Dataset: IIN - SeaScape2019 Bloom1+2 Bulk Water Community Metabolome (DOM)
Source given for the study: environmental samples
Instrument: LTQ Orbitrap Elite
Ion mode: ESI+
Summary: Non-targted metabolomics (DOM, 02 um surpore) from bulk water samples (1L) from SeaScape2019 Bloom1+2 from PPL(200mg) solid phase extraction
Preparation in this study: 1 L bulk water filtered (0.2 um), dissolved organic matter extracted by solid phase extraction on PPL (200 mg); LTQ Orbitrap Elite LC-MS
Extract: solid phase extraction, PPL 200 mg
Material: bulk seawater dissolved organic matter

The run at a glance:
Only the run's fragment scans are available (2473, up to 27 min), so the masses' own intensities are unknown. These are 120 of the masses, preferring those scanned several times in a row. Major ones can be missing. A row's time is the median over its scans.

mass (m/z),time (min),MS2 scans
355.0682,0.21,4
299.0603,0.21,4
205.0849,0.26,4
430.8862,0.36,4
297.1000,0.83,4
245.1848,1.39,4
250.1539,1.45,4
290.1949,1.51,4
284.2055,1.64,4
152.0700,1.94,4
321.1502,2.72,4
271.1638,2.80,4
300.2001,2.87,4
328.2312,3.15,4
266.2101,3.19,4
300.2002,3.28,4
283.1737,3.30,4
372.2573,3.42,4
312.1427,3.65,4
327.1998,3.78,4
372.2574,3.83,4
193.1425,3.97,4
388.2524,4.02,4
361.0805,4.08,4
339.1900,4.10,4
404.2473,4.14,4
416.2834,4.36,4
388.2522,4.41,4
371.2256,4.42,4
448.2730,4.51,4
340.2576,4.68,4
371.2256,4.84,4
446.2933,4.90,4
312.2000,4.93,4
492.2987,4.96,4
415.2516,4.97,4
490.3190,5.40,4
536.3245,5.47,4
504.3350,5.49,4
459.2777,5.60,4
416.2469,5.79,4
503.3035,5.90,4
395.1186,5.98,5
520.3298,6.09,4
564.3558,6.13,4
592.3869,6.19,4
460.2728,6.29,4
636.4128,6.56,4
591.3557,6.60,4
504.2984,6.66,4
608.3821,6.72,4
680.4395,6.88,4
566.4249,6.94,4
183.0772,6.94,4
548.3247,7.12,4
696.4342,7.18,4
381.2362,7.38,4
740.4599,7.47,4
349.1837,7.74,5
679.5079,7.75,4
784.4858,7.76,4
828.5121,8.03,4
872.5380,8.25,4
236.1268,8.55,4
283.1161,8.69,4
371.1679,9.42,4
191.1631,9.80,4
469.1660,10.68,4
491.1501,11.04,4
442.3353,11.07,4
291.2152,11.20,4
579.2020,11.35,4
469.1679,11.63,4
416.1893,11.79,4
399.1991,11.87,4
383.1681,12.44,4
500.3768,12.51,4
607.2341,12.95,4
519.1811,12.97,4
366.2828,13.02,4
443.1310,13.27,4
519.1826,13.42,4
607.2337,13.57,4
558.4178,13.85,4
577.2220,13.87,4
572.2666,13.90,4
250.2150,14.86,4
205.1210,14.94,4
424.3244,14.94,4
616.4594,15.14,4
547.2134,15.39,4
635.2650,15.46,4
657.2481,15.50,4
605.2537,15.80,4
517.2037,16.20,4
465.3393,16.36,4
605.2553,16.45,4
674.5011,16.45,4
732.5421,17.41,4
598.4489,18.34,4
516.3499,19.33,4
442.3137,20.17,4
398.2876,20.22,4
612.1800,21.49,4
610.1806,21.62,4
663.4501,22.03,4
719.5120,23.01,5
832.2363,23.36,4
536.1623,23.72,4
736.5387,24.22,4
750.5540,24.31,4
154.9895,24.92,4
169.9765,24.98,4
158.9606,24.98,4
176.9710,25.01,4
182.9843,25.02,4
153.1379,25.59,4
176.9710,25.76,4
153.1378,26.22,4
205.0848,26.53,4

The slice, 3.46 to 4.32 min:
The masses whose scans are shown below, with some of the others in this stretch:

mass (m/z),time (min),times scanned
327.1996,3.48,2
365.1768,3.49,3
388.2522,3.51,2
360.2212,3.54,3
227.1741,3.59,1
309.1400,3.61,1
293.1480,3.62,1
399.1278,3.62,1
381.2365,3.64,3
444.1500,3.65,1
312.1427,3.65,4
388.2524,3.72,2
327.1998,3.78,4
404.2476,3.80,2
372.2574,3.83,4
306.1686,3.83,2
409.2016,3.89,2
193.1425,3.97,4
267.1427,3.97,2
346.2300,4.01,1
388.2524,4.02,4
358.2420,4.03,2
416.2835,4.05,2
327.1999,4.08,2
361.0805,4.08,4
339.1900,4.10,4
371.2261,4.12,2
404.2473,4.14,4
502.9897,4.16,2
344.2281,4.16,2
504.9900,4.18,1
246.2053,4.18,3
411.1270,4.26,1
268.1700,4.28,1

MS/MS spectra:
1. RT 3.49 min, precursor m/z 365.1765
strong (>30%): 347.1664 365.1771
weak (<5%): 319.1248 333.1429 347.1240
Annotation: Losses from the precursor: H2O to 347.1664. Candidate ion formulas, none certain: C20H29O4S+ 0.09. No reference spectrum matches.

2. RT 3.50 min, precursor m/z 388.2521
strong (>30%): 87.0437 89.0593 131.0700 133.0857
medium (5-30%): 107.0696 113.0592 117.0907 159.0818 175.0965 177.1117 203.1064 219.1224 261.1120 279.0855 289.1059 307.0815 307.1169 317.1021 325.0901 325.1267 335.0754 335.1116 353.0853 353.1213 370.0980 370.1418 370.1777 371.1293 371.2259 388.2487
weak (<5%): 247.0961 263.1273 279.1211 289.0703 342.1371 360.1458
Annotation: Tentatively COC(COCCOCCOCCOCCOCCOCCO)OC or a related isomer (C16H34O9, [M+NH4]+).
Fragment ions:
- 388.2487 precursor
- 371.2259 C16H35O9+
- 203.1064 C13H15O2+
- 177.1117 C8H17O4+
- 175.0965 C8H15O4+
- 133.0857 C6H13O3+
- 131.0700 C6H11O3+
- 117.0907 C6H13O2+
- 113.0592 C6H9O2+
- 107.0696 C4H11O3+
- 89.0593 C4H9O2+
- 87.0437 C4H7O2+

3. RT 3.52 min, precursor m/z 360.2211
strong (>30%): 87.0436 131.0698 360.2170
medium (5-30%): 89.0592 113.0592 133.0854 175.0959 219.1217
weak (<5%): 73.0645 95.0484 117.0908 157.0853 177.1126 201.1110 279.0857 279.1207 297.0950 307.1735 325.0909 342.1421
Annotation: Low-mass fragments fit 133.0854 C6H13O3+, 131.0698 C6H11O3+, 113.0592 C6H9O2+, 89.0592 C4H9O2+, 87.0436 C4H7O2+. Formula: undetermined. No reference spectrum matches.

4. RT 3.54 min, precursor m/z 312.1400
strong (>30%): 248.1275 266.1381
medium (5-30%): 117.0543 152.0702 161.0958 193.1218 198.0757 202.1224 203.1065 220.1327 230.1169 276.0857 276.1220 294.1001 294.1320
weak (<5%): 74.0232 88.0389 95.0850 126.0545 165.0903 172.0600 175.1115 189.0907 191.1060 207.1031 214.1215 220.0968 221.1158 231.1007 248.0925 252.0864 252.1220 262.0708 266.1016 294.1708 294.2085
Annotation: Ion C15H22NO6+, likely [M+H]+ of C15H21NO6; structure open.
Structure candidates for C15H21NO6 [M+H]+, most likely first:
- 0.12 Domoic acid, CC(=CC=CC(C)C(=O)O)C1CNC(C(=O)O)C1CC(=O)O
- 0.03 Isodomoic acid c, C=C(CCC=C(C)C(=O)O)C1CNC(C(=O)O)C1CC(=O)O
- 0.85 other
Fragment ions:
- 294.1320 C15H20NO5+
- 276.1220 C15H18NO4+
- 266.1381 C14H20NO4+
- 266.1016 C13H16NO5+
- 248.1275 C14H18NO3+
- 230.1169 C14H16NO2+
- 220.1327 C13H18NO2+
- 203.1065 C13H15O2+
- 202.1224 C13H16NO+
- 198.0757 C9H12NO4+
- 193.1218 C12H17O2+
- 191.1060 C12H15O2+
- 175.1115 C12H15O+
- 161.0958 C11H13O+
- 152.0702 C8H10NO2+
- 126.0545 C6H8NO2+
- 117.0543 C5H9O3+

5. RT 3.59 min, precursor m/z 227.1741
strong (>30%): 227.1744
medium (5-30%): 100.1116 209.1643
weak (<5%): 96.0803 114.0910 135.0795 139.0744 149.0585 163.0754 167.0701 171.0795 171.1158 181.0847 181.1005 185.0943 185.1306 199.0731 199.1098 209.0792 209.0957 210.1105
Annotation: Ion C12H23N2O2+, likely [M+H]+ of C12H22N2O2; structure open. A better scan would help confirm this.
Structure candidates for C12H22N2O2 [M+H]+, most likely first:
- 0.38 1,8-diazacyclotetradeca-7,14-diene-7,14-diol, OC1=NCCCCCC(O)=NCCCCC1
- 0.10 1,8-diazacyclotetradecane-2,7-dione, O=C1CCCCC(=O)NCCCCCCN1
- 0.05 6-(3,4,5,6-tetrahydro-2H-azepin-7-ylamino)hexanoic acid, O=C(O)CCCCCNC1=NCCCCC1
- 0.47 other
Fragment ions:
- 227.1744 precursor
- 209.1643 C12H21N2O+
- 114.0910 C6H12NO+
- 100.1116 C6H14N+
- 96.0803 C6H10N+

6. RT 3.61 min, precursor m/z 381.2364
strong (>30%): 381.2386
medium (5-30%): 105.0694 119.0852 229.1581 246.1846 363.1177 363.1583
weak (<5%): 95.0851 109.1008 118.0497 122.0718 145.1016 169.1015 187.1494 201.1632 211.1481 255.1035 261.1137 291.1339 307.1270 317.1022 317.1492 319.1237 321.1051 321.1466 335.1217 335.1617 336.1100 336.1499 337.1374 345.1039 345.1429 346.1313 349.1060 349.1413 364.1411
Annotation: Low-mass fragments fit 119.0852 C9H11+, 118.0497 C4H8NO3+, 109.1008 C8H13+, 105.0694 C8H9+, 95.0851 C7H11+. Formula: undetermined. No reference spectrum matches.

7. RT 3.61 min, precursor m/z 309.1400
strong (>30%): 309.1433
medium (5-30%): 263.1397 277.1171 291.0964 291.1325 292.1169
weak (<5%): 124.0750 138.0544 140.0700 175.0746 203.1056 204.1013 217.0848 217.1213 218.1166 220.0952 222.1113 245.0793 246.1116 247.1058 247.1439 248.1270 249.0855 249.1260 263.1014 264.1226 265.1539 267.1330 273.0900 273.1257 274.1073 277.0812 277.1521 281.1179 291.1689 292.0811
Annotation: Low-mass fragments fit 140.0700 C7H10NO2+, 138.0544 C7H8NO2+, 124.0750 C7H10NO+. Formula: undetermined. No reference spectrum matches.

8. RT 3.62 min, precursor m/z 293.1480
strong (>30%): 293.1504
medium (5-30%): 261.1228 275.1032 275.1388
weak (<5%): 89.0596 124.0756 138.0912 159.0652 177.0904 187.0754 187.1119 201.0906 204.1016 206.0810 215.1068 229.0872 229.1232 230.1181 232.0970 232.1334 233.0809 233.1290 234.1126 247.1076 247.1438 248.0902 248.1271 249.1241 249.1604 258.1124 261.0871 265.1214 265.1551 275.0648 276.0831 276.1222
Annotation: Losses from the precursor: NH3 to 276.1222, H2O to 275.1388, CH4O to 261.1228, C2H6O to 247.1076. Low-mass fragments fit 138.0912 C8H12NO+, 124.0756 C7H10NO+, 89.0596 C4H9O2+. Formula: undetermined. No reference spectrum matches.

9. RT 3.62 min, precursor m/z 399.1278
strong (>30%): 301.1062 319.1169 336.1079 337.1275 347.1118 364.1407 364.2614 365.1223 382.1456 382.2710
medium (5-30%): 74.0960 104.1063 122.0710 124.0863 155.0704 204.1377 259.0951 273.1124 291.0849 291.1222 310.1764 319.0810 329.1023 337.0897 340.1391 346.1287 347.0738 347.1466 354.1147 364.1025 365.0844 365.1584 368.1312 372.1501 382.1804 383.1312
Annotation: Low-mass fragments fit 124.0863 C6H10N3+, 122.0710 C6H8N3+, 104.1063 C5H14NO+, 74.0960 C4H12N+. Often a marker: 104.1063 (choline); isomers are possible. Formula: undetermined. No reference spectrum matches.

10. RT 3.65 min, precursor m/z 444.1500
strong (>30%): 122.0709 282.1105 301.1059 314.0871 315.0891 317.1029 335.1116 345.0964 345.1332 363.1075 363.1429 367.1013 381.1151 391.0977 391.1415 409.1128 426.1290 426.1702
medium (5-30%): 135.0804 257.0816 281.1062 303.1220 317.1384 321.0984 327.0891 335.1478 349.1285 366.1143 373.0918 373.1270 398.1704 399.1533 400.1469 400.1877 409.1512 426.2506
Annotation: Losses from the precursor: H2O + NH3 to 409.1128. Low-mass fragments fit 135.0804 C9H11O+, 122.0709 C6H8N3+. Formula: undetermined. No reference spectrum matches.

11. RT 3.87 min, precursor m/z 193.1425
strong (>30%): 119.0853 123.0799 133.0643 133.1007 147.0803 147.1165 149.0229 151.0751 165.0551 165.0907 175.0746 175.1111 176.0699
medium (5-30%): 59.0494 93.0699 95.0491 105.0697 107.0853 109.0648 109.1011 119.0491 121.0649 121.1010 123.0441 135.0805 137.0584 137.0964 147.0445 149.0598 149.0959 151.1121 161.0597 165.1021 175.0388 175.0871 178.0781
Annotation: Ion formula probably C9H21O4+. This spectrum alone may not be enough to confirm it.

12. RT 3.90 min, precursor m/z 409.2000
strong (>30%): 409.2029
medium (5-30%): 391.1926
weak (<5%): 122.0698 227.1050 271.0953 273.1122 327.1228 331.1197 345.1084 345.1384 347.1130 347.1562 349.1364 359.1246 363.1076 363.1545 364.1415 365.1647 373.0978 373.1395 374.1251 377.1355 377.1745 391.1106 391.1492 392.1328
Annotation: Candidate ion formulas, none certain: C23H26FN4O2+ 0.17. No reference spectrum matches.

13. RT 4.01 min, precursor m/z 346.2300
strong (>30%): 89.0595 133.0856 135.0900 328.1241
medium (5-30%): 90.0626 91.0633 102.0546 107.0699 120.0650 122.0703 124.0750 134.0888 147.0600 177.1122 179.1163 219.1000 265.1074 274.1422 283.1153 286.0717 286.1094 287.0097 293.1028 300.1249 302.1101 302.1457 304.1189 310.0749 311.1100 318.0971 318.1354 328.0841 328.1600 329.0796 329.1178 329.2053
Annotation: Losses from the precursor: NH3 to 329.2053. Low-mass fragments fit 133.0856 C6H13O3+, 124.0750 C7H10NO+, 122.0703 C6H8N3+, 120.0650 C4H10NO3+, 107.0699 C4H11O3+, 102.0546 C4H8NO2+, 89.0595 C4H9O2+. Often a marker: 133.0856 (polyethylene glycol unit), 89.0595 (polyethylene glycol unit); isomers are possible. Formula: undetermined. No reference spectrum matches.

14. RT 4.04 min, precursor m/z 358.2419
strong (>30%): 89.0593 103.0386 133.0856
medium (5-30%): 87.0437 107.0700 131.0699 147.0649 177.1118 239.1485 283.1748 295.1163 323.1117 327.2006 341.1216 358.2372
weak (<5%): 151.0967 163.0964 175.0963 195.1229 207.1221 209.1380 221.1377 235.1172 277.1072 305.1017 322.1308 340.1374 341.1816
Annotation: Ion C15H36NO8+, likely [M+NH4]+ of C15H32O8; structure open. Class: Organooxygen compounds.
Fragment ions:
- 327.2006 C14H31O8+
- 283.1748 C12H27O7+
- 239.1485 C10H23O6+
- 177.1118 C8H17O4+
- 175.0963 C8H15O4+
- 147.0649 C6H11O4+
- 133.0856 C6H13O3+
- 131.0699 C6H11O3+
- 107.0700 C4H11O3+
- 103.0386 C4H7O3+
- 89.0593 C4H9O2+
- 87.0437 C4H7O2+

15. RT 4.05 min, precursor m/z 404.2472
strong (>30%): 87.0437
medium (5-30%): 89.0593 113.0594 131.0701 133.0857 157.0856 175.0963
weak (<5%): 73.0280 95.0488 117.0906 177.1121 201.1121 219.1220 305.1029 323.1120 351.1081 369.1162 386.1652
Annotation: Low-mass fragments fit 157.0856 C8H13O3+, 133.0857 C6H13O3+, 131.0701 C6H11O3+, 113.0594 C6H9O2+, 89.0593 C4H9O2+, 87.0437 C4H7O2+. Often a marker: 133.0857 (polyethylene glycol unit), 89.0593 (polyethylene glycol unit); isomers are possible. Formula: undetermined. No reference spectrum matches.

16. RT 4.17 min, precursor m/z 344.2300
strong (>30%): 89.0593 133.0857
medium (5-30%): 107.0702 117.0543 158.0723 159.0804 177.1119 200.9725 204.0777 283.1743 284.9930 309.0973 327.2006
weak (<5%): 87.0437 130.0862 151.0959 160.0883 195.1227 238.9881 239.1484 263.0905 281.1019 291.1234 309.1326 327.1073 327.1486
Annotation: Low-mass fragments fit 133.0857 C6H13O3+, 117.0543 C5H9O3+, 107.0702 C4H11O3+, 89.0593 C4H9O2+. Often a marker: 133.0857 (polyethylene glycol unit), 89.0593 (polyethylene glycol unit); isomers are possible. Formula: undetermined. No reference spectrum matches.

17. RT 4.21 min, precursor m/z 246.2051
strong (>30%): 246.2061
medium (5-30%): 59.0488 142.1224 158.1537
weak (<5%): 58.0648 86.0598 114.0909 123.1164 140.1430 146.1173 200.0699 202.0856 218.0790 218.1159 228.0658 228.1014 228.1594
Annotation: Ion C13H28NO3+, likely [M+H]+ of C13H27NO3; structure open.
Structure candidates for C13H27NO3 [M+H]+, most likely first:
- 0.50 CC(C)(O)CON1C(C)(C)CC(O)CC1(C)C
- 0.50 other
Fragment ions:
- 246.2061 precursor
- 158.1537 C9H20NO+
- 146.1173 C7H16NO2+
- 142.1224 C8H16NO+
- 140.1430 C9H18N+
- 114.0909 C6H12NO+
- 59.0488 C3H7O+

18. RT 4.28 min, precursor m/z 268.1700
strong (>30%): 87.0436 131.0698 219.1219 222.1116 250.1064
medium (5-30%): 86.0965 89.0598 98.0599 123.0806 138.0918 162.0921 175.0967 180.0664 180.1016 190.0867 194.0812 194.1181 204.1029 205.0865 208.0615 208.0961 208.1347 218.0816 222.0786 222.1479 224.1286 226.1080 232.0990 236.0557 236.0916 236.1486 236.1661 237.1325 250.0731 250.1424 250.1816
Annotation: Low-mass fragments fit 98.0599 C5H8NO+, 89.0598 C4H9O2+, 86.0965 C5H12N+. Formula: undetermined. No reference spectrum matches.

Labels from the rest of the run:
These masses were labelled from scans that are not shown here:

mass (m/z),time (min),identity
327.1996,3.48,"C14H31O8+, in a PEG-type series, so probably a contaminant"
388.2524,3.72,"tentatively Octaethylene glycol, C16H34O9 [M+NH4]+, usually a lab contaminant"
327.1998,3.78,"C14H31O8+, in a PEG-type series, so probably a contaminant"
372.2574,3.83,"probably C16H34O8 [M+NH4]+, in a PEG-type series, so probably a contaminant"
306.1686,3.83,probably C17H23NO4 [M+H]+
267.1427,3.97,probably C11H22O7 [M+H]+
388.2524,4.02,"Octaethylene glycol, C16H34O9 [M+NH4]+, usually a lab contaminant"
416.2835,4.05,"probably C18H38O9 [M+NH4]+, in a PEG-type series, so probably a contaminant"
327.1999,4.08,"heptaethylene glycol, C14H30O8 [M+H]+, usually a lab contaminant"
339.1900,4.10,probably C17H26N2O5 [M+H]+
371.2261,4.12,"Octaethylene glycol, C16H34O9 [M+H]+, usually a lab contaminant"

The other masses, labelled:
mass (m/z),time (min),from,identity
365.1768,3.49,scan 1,unknown
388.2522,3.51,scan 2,"tentatively COC(COCCOCCOCCOCCOCCOCCO)OC or an isomer, C16H34O9 [M+NH4]+, usually a lab contaminant"
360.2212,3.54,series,"probably an ethoxylated polymer, one of a series with steps of C2H4O"
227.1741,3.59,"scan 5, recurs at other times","probably C12H22N2O2 [M+H]+ (perhaps background, or a peak's tail)"
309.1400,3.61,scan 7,unknown
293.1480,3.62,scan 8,unknown
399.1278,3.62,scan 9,unknown
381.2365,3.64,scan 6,unknown
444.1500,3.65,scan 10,unknown
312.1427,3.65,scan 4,probably C15H21NO6 [M+H]+
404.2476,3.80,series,"probably an ethoxylated polymer, one of a series with steps of C2H4O"
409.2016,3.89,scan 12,unknown
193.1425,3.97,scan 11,tentatively C9H21O4+
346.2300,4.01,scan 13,unknown
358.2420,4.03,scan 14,"probably C15H32O8 [M+NH4]+, in a PEG-type series, so probably a contaminant"
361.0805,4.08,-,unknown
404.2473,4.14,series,"probably an ethoxylated polymer, one of a series with steps of C2H4O"
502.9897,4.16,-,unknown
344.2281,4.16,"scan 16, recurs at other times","unknown (perhaps background, or a peak's tail)"
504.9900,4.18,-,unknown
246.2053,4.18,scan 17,probably C13H27NO3 [M+H]+
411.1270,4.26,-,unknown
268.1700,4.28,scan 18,unknown